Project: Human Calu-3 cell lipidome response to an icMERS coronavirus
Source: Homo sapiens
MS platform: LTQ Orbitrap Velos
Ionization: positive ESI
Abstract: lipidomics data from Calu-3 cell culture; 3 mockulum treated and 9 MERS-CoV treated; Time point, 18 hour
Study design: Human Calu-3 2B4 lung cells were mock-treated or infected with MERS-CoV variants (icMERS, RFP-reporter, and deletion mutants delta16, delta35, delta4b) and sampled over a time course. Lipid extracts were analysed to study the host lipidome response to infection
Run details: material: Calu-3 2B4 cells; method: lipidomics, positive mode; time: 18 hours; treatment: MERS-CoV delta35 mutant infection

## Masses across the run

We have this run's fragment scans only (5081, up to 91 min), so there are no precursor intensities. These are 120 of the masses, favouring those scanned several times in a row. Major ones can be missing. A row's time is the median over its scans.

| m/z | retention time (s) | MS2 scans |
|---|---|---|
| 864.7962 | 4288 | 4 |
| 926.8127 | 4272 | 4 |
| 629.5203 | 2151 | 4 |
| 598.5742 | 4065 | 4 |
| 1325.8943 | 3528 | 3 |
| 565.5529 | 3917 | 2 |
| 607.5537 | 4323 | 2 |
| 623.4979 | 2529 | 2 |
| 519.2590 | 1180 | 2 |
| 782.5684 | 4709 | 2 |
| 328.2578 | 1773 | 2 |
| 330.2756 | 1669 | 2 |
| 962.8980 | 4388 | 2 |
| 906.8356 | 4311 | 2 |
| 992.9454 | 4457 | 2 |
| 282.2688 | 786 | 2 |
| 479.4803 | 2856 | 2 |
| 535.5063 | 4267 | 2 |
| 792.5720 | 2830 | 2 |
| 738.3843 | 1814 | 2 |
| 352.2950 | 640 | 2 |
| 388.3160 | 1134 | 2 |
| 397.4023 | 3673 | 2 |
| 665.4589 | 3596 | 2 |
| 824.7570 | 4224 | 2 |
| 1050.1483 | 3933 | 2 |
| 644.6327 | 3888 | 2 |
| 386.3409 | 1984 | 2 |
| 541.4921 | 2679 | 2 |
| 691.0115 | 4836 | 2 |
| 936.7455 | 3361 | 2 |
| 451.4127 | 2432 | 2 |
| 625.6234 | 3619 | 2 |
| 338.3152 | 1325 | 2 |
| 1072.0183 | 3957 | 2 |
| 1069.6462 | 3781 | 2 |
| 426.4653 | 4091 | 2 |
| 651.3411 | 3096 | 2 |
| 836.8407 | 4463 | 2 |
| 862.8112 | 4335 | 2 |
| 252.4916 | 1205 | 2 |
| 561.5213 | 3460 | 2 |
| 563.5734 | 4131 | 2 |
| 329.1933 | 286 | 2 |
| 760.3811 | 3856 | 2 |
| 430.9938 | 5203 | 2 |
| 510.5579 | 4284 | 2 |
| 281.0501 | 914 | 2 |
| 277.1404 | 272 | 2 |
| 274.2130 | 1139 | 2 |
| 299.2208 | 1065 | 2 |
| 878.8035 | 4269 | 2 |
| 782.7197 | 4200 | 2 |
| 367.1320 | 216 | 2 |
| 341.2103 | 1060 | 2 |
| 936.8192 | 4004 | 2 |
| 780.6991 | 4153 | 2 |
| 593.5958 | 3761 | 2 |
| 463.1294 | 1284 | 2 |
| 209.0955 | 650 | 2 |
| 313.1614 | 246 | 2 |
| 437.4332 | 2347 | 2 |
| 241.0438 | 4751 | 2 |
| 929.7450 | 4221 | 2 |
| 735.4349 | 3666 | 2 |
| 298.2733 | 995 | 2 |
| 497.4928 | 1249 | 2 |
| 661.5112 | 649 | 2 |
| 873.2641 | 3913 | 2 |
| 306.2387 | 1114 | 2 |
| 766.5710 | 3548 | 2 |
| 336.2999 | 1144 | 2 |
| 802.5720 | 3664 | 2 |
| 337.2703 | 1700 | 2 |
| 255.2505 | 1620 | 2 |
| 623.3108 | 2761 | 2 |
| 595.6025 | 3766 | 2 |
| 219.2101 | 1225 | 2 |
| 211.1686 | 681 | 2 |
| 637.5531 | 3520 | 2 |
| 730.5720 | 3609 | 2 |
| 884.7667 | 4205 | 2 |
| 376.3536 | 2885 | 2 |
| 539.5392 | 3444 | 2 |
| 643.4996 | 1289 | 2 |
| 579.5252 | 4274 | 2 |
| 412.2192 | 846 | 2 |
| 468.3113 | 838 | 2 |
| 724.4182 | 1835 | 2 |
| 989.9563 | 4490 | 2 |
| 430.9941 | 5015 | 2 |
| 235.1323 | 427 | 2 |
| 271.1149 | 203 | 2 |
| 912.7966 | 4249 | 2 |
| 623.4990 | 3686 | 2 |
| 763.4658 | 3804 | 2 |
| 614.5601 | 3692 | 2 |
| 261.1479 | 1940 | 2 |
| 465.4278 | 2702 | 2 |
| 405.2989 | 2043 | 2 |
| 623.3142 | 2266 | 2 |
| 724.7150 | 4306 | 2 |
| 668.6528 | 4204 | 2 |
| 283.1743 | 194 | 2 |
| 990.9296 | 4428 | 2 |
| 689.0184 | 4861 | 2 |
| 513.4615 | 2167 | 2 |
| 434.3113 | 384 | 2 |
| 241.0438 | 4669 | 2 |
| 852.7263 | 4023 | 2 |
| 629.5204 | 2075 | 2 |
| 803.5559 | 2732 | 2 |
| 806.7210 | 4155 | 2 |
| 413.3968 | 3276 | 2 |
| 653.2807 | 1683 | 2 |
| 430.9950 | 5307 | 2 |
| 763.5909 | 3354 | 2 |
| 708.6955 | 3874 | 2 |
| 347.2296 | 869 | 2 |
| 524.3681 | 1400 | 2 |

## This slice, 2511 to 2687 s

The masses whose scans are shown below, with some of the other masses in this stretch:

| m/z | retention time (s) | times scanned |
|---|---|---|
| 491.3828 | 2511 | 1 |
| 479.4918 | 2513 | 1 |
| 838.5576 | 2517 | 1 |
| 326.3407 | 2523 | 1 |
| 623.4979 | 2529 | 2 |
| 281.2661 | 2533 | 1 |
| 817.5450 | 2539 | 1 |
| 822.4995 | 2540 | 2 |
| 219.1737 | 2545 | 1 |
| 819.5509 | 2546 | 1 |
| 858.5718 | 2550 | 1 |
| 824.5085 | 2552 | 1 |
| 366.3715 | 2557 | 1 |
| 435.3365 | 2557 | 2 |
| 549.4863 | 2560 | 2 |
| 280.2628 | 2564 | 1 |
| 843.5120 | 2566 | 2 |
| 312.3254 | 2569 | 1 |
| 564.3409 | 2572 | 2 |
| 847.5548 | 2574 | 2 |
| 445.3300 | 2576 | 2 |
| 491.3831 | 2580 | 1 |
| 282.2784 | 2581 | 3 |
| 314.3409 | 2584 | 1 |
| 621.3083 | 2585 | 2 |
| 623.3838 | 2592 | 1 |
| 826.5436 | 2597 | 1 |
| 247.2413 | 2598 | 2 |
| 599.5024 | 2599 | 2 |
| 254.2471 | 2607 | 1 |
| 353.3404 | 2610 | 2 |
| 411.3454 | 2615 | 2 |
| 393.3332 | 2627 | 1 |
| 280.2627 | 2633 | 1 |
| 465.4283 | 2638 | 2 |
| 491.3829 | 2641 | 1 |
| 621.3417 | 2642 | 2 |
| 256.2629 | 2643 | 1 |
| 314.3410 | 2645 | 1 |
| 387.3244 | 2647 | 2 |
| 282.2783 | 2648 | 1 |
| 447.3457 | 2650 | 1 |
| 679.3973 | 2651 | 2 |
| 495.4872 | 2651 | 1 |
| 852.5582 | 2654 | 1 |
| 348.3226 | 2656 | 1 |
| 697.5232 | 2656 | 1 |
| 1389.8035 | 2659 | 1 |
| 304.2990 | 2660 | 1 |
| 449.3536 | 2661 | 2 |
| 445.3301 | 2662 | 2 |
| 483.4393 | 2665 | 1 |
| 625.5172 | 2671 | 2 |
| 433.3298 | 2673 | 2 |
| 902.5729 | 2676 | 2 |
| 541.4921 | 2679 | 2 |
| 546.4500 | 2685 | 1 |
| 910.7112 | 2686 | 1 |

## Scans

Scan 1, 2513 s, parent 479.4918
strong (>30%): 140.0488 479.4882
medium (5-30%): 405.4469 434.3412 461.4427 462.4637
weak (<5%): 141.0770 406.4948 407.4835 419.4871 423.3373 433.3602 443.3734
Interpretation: Tentative composition C31H63N2O+.

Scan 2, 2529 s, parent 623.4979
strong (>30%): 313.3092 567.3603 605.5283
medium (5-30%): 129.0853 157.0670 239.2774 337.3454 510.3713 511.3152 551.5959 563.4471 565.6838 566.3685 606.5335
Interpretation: Composition C41H67O4+; not identified further. This scan alone may not settle the call. Some main peaks are unassigned, so the spectrum may be mixed.

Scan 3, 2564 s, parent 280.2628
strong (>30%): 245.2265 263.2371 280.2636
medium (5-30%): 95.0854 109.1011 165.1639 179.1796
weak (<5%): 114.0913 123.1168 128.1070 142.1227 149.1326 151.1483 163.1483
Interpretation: Composition C18H34NO+; not identified further. Estimated probability 1.00.
Assigned peaks: 280.2636 = C18H34NO+ (precursor) | 263.2371 = C18H31O+ (loss of NH3) | 245.2265 = C18H29+ (loss of H2O + NH3) | 179.1796 = C13H23+ (loss of C5H11NO) | 165.1639 = C12H21+ (loss of C6H13NO) | 163.1483 = C12H19+ (loss of C6H15NO) | 151.1483 = C11H19+ (loss of C7H15NO) | 149.1326 = C11H17+ (loss of C7H17NO) | 142.1227 = C8H16NO+ (loss of C10H18) | 128.1070 = C7H14NO+ (loss of C11H20) | 123.1168 = C9H15+ (loss of C9H19NO) | 114.0913 = C6H12NO+ (loss of C12H22) | 109.1011 = C8H13+ (loss of C10H21NO) | 95.0854 = C7H11+ (loss of C11H23NO)

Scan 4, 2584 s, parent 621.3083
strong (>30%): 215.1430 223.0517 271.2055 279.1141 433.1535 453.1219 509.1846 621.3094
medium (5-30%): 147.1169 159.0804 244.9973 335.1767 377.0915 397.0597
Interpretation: Ion C33H51O7P2+, likely [M+H]+ of C33H50O7P2; structure open. Estimated probability 0.96. Class: Benzene and substituted derivatives.
Assigned peaks: 621.3094 = C33H51O7P2+ (precursor) | 509.1846 = C25H35O7P2+ (loss of C8H16) | 453.1219 = C21H27O7P2+ (loss of C12H24) | 433.1535 = C19H31O7P2+ (loss of C14H20) | 397.0597 = C17H19O7P2+ | 377.0915 = C15H23O7P2+ | 335.1767 = C19H28O3P+ | 279.1141 = C15H20O3P+ | 271.2055 = C19H27O+ | 244.9973 = C5H11O7P2+ | 223.0517 = C11H12O3P+ | 215.1430 = C15H19O+ | 159.0804 = C11H11O+ | 147.1169 = C11H15+

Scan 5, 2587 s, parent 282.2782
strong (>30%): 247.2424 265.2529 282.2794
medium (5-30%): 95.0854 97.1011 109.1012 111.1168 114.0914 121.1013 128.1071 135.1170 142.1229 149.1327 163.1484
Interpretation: FA 18:1 amide, C18H35NO, [M+H]+ (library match). Double-bond position and branching are not determined.
Assigned peaks: 282.2794 = C18H36NO+ (precursor) | 265.2529 = C18H33O+ (loss of NH3) | 247.2424 = C18H31+ (loss of H2O + NH3) | 149.1327 = C11H17+ | 142.1229 = C8H16NO+ (loss of C10H20) | 135.1170 = C10H15+ | 128.1071 = C7H14NO+ (loss of C11H22) | 121.1013 = C9H13+ | 114.0914 = C6H12NO+ (loss of C12H24) | 111.1168 = C8H15+ (loss of C10H21NO) | 109.1012 = C8H13+ (loss of C10H23NO) | 97.1011 = C7H13+ (loss of C11H23NO) | 95.0854 = C7H11+ (loss of C11H25NO)

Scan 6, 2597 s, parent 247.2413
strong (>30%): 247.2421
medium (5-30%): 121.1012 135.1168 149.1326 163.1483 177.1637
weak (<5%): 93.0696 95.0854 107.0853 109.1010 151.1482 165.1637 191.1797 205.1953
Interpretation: Composition C18H31+; not identified further. Estimated probability 1.00.
Assigned peaks: 247.2421 = C18H31+ (precursor) | 205.1953 = C15H25+ (loss of C3H6) | 191.1797 = C14H23+ (loss of C4H8) | 177.1637 = C13H21+ (loss of C5H10) | 165.1637 = C12H21+ (loss of C6H10) | 163.1483 = C12H19+ (loss of C6H12) | 151.1482 = C11H19+ (loss of C7H12) | 149.1326 = C11H17+ (loss of C7H14) | 135.1168 = C10H15+ (loss of C8H16) | 121.1012 = C9H13+ (loss of C9H18) | 109.1010 = C8H13+ (loss of C10H18) | 107.0853 = C8H11+ (loss of C10H20) | 95.0854 = C7H11+ (loss of C11H20) | 93.0696 = C7H9+ (loss of C11H22)

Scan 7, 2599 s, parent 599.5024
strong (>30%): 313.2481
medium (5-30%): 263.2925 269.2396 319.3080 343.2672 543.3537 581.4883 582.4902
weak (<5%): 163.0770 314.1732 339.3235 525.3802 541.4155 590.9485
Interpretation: Tentative composition C39H67O4+. This scan alone may not settle the call. Some main peaks are unassigned, so the spectrum may be mixed.

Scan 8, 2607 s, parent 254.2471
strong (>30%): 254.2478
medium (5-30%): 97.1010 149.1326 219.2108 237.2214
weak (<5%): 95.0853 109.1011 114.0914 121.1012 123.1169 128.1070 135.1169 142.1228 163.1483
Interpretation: Ion C16H32NO+, likely [M+H]+ of C16H31NO; structure open. Estimated probability 0.91. Class: Fatty Acyls.
Assigned peaks: 254.2478 = C16H32NO+ (precursor) | 237.2214 = C16H29O+ (loss of NH3) | 219.2108 = C16H27+ (loss of H2O + NH3) | 142.1228 = C8H16NO+ (loss of C8H16) | 135.1169 = C10H15+ | 128.1070 = C7H14NO+ (loss of C9H18) | 123.1169 = C9H15+ (loss of C7H17NO) | 121.1012 = C9H13+ | 114.0914 = C6H12NO+ (loss of C10H20) | 109.1011 = C8H13+ (loss of C8H19NO) | 97.1010 = C7H13+ (loss of C9H19NO) | 95.0853 = C7H11+ (loss of C9H21NO)

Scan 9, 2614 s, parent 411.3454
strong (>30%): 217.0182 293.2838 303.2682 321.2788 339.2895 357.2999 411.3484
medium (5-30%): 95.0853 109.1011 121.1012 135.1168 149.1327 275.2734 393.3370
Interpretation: Tentative composition C25H47O4+. Estimated probability 0.74.
Assigned peaks: 411.3484 = C25H47O4+ (precursor) | 393.3370 = C25H45O3+ (loss of H2O) | 357.2999 = C21H41O4+ (loss of C4H6) | 339.2895 = C21H39O3+ (loss of C4H8O) | 321.2788 = C21H37O2+ (loss of C4H10O2) | 293.2838 = C20H37O+ (loss of C5H10O3) | 275.2734 = C20H35+ (loss of C5H12O4) | 149.1327 = C11H17+ | 135.1168 = C10H15+ | 121.1012 = C9H13+ | 109.1011 = C8H13+ | 95.0853 = C7H11+

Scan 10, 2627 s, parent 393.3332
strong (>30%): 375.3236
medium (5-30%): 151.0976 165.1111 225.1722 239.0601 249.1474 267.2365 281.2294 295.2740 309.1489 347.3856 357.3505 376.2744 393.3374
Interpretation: Tentative composition C25H45O3+. This scan alone may not settle the call.

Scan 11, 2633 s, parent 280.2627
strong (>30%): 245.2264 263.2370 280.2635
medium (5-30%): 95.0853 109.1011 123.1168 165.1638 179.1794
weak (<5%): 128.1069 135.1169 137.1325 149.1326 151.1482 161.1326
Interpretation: Composition C18H34NO+; not identified further. Estimated probability 1.00. Class: Fatty Acyls.
Assigned peaks: 280.2635 = C18H34NO+ (precursor) | 263.2370 = C18H31O+ (loss of NH3) | 245.2264 = C18H29+ (loss of H2O + NH3) | 179.1794 = C13H23+ (loss of C5H11NO) | 165.1638 = C12H21+ (loss of C6H13NO) | 151.1482 = C11H19+ (loss of C7H15NO) | 149.1326 = C11H17+ (loss of C7H17NO) | 137.1325 = C10H17+ (loss of C8H17NO) | 135.1169 = C10H15+ (loss of C8H19NO) | 128.1069 = C7H14NO+ (loss of C11H20) | 123.1168 = C9H15+ (loss of C9H19NO) | 109.1011 = C8H13+ (loss of C10H21NO) | 95.0853 = C7H11+ (loss of C11H23NO)

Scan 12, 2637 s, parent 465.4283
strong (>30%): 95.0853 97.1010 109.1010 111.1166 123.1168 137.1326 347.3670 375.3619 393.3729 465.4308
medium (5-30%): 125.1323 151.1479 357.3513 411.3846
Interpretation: Tentative composition C30H57O3+. Estimated probability 0.58.
Assigned peaks: 465.4308 = C30H57O3+ (precursor) | 411.3846 = C26H51O3+ (loss of C4H6) | 393.3729 = C26H49O2+ (loss of C4H8O) | 375.3619 = C26H47O+ (loss of C4H10O2) | 347.3670 = C25H47+ (loss of C5H10O3) | 151.1479 = C11H19+ | 137.1326 = C10H17+ | 125.1323 = C9H17+ | 123.1168 = C9H15+ | 111.1166 = C8H15+ | 109.1010 = C8H13+ | 97.1010 = C7H13+ | 95.0853 = C7H11+

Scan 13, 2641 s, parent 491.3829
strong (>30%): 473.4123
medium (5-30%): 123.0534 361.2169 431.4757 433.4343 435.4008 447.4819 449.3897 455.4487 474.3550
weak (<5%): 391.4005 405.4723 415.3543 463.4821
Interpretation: Tentative composition C29H51N2O4+. This scan alone may not settle the call.

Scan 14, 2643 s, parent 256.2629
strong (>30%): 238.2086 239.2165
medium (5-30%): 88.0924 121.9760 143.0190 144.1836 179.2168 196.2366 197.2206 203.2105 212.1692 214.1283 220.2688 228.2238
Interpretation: Tentative composition C16H34NO+. Some main peaks are unassigned, so the spectrum may be mixed.

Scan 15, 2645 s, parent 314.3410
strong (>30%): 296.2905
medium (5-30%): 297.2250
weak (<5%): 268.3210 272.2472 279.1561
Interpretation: Tentative composition C20H44NO+. This scan alone may not settle the call. Some main peaks are unassigned, so the spectrum may be mixed.

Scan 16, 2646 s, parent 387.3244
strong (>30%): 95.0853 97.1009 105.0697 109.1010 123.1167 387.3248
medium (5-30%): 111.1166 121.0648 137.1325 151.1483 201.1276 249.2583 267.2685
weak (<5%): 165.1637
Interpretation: Composition C26H43O2+; not identified further. Estimated probability 0.99.
Assigned peaks: 387.3248 = C26H43O2+ (precursor) | 267.2685 = C18H35O+ (loss of C8H8O) | 249.2583 = C18H33+ (loss of C8H10O2) | 201.1276 = C14H17O+ (loss of C12H26O) | 165.1637 = C12H21+ | 151.1483 = C11H19+ | 137.1325 = C10H17+ | 123.1167 = C9H15+ | 121.0648 = C8H9O+ | 111.1166 = C8H15+ | 109.1010 = C8H13+ | 105.0697 = C8H9+ | 97.1009 = C7H13+ | 95.0853 = C7H11+

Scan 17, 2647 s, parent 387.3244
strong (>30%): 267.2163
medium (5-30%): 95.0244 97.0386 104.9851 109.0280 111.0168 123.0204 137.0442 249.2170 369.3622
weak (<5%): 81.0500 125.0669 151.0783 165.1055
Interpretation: Composition C26H43O2+; not identified further. This scan alone may not settle the call. Some main peaks are unassigned, so the spectrum may be mixed.

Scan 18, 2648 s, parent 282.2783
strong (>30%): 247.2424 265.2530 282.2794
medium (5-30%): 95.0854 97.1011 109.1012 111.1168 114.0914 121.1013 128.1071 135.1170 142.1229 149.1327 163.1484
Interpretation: [M+H]+ of FA 18:1 amide, C18H35NO; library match, given at the level the spectrum supports.
Assigned peaks: 282.2794 = C18H36NO+ (precursor) | 265.2530 = C18H33O+ (loss of NH3) | 247.2424 = C18H31+ (loss of H2O + NH3) | 149.1327 = C11H17+ | 142.1229 = C8H16NO+ (loss of C10H20) | 135.1170 = C10H15+ | 128.1071 = C7H14NO+ (loss of C11H22) | 121.1013 = C9H13+ | 114.0914 = C6H12NO+ (loss of C12H24) | 111.1168 = C8H15+ (loss of C10H21NO) | 109.1012 = C8H13+ (loss of C10H23NO) | 97.1011 = C7H13+ (loss of C11H23NO) | 95.0854 = C7H11+ (loss of C11H25NO)

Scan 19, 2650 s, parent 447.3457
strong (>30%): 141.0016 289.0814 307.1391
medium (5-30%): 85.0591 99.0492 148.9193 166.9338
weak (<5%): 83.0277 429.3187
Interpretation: Tentative composition C28H47O4+. This scan alone may not settle the call. Some main peaks are unassigned, so the spectrum may be mixed.

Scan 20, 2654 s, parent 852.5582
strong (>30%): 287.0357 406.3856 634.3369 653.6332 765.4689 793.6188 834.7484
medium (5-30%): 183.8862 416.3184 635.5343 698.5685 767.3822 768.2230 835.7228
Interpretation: Tentative composition C43H83NO13P+. This ion alone may not settle the call. Some main peaks are unassigned, so the spectrum may be mixed.

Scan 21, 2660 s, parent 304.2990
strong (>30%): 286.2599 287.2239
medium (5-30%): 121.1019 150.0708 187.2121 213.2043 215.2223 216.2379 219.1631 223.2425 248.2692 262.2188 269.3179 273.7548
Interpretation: Tentative composition C21H38N+. Some main peaks are unassigned, so the spectrum may be mixed.

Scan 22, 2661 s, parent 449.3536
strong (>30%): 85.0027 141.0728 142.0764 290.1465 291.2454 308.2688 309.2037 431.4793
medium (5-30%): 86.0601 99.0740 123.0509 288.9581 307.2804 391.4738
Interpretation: Fragments with one fitting formula: 86.0601 C4H8NO+.

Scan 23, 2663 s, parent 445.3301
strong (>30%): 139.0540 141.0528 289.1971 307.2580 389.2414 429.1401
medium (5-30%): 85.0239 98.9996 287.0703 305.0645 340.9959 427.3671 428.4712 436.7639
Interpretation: Tentative composition C28H45O4+. This scan alone may not settle the call. Some main peaks are unassigned, so the spectrum may be mixed.

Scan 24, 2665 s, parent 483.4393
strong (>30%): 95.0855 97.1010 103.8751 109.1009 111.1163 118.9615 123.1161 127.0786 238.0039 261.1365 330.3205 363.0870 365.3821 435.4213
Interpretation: Composition C30H59O4+; not identified further. Estimated probability 0.91.
Chance of each structure for C30H58O4 [M+H]+: 10% CCCCCCCCCCC(O)C1CCC(C2CCC(C(O)CCCCCCCCCC)O2)O1 | 3% dimethyl octacosanedioate, COC(=O)CCCCCCCCCCCCCCCCCCCCCCCCCCC(=O)OC | 87% something else
Assigned peaks: 435.4213 = C29H55O2+ (loss of CH4O2) | 123.1161 = C9H15+ | 111.1163 = C8H15+ | 109.1009 = C8H13+ | 97.1010 = C7H13+ | 95.0855 = C7H11+

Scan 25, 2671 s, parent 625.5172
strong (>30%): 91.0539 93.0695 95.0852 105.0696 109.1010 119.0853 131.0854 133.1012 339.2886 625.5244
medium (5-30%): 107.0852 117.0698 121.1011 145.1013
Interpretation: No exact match. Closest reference: DG 36:6 ([M+H-H2O]+ 595.4721), shifted by +30.0470 (+C2H6). That gives C41H69O4+. The scaffold is a hypothesis.
Assigned peaks: 625.5244 = C41H69O4+ (precursor) | 145.1013 = C11H13+ | 133.1012 = C10H13+ | 131.0854 = C10H11+ | 121.1011 = C9H13+ | 119.0853 = C9H11+ | 117.0698 = C9H9+ | 109.1010 = C8H13+ | 107.0852 = C8H11+ | 105.0696 = C8H9+ | 95.0852 = C7H11+ | 93.0695 = C7H9+ | 91.0539 = C7H7+

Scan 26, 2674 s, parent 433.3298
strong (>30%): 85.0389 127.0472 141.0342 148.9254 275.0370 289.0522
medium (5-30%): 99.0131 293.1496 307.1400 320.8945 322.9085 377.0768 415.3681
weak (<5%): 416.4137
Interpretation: Tentative composition C27H45O4+. This scan alone may not settle the call. Some main peaks are unassigned, so the spectrum may be mixed.

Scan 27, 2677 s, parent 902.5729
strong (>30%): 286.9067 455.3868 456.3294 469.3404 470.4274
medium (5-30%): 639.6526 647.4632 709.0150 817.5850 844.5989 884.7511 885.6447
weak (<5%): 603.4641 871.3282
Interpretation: Tentative composition C47H85NO13P+. This ion alone may not settle the call. Estimated probability 0.87.
Assigned peaks: 817.5850 = C44H84NO10P+• | 647.4632 = C35H68O8P+ | 469.3404 = C26H47NO6+• | 455.3868 = C31H51O2+

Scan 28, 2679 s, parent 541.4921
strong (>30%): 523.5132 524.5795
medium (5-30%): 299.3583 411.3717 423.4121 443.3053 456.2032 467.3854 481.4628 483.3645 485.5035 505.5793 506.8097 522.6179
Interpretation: Tentative composition C32H65N2O4+. This scan alone may not settle the call.

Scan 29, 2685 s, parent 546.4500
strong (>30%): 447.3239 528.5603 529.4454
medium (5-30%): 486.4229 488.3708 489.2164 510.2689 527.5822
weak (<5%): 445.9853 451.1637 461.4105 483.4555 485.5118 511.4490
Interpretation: Tentative composition C34H60NO4+. This scan alone may not settle the call.

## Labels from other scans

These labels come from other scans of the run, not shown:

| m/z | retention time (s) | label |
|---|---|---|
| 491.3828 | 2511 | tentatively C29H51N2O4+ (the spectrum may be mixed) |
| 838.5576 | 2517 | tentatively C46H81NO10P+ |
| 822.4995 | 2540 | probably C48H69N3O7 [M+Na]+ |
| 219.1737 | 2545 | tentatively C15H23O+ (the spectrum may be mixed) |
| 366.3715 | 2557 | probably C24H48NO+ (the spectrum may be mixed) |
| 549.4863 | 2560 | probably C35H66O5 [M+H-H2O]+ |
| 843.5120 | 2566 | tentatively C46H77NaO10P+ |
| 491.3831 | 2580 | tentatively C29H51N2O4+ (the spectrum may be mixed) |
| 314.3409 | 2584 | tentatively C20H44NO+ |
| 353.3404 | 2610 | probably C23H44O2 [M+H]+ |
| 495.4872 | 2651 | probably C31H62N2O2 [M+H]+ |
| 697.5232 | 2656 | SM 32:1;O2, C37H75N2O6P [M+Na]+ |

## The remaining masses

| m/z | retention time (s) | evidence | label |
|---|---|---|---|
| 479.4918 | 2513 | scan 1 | tentatively C31H63N2O+ |
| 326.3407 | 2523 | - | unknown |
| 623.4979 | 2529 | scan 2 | probably C41H67O4+ (the spectrum may be mixed) |
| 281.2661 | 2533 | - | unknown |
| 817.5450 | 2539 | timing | probably [M+NH4]+ of the molecule that gives 822.4995 (C48H69N3O7) |
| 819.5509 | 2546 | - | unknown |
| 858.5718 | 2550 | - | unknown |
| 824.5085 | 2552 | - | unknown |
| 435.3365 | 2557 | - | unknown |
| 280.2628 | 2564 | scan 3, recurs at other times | C18H34NO+ (perhaps background, or a peak's tail) |
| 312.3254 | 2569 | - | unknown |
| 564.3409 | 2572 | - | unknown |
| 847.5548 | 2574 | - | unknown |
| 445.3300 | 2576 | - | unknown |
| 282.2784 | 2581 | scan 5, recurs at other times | putatively FA 18:1 amide, C18H35NO [M+H]+, usually a lab contaminant (perhaps background, or a peak's tail) |
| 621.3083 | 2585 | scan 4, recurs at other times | probably C33H50O7P2 [M+H]+ (perhaps background, or a peak's tail) |
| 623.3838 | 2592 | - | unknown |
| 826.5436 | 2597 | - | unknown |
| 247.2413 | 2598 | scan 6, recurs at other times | C18H31+ (perhaps background, or a peak's tail) |
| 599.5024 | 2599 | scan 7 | tentatively C39H67O4+ (the spectrum may be mixed) |
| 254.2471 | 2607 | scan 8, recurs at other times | probably C16H31NO [M+H]+ (perhaps background, or a peak's tail) |
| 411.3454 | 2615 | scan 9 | tentatively C25H47O4+ |
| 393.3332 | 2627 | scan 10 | tentatively C25H45O3+ |
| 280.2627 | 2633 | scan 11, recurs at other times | C18H34NO+ (perhaps background, or a peak's tail) |
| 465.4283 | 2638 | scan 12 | tentatively C30H57O3+ |
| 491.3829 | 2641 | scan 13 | tentatively C29H51N2O4+ |
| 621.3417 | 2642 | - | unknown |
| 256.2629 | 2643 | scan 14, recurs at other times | tentatively C16H34NO+ (the spectrum may be mixed) (perhaps background, or a peak's tail) |
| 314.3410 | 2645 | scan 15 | tentatively C20H44NO+ (the spectrum may be mixed) |
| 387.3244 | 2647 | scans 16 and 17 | C26H43O2+ |
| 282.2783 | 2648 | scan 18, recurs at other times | putatively FA 18:1 amide, C18H35NO [M+H]+, usually a lab contaminant (perhaps background, or a peak's tail) |
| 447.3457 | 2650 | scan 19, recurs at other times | tentatively C28H47O4+ (the spectrum may be mixed) (perhaps background, or a peak's tail) |
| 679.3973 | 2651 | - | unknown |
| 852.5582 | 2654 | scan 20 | tentatively C43H83NO13P+ (the spectrum may be mixed) |
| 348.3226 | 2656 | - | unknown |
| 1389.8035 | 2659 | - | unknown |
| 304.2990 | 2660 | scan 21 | tentatively C21H38N+ (the spectrum may be mixed) |
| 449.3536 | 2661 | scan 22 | unknown |
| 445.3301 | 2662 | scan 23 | tentatively C28H45O4+ (the spectrum may be mixed) |
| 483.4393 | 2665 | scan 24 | C30H59O4+ |
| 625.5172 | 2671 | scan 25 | C41H69O4+ |
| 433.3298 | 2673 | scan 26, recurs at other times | tentatively C27H45O4+ (the spectrum may be mixed) (perhaps background, or a peak's tail) |
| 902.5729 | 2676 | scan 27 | tentatively C47H85NO13P+ |
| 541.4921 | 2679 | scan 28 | tentatively C32H65N2O4+ |
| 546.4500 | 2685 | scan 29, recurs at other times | tentatively C34H60NO4+ (perhaps background, or a peak's tail) |
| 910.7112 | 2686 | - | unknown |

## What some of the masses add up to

- At 2540 s, 2 masses probably come from one molecule, C48H69N3O7: 822.4995 [M+Na]+ and 817.5450 [M+NH4]+.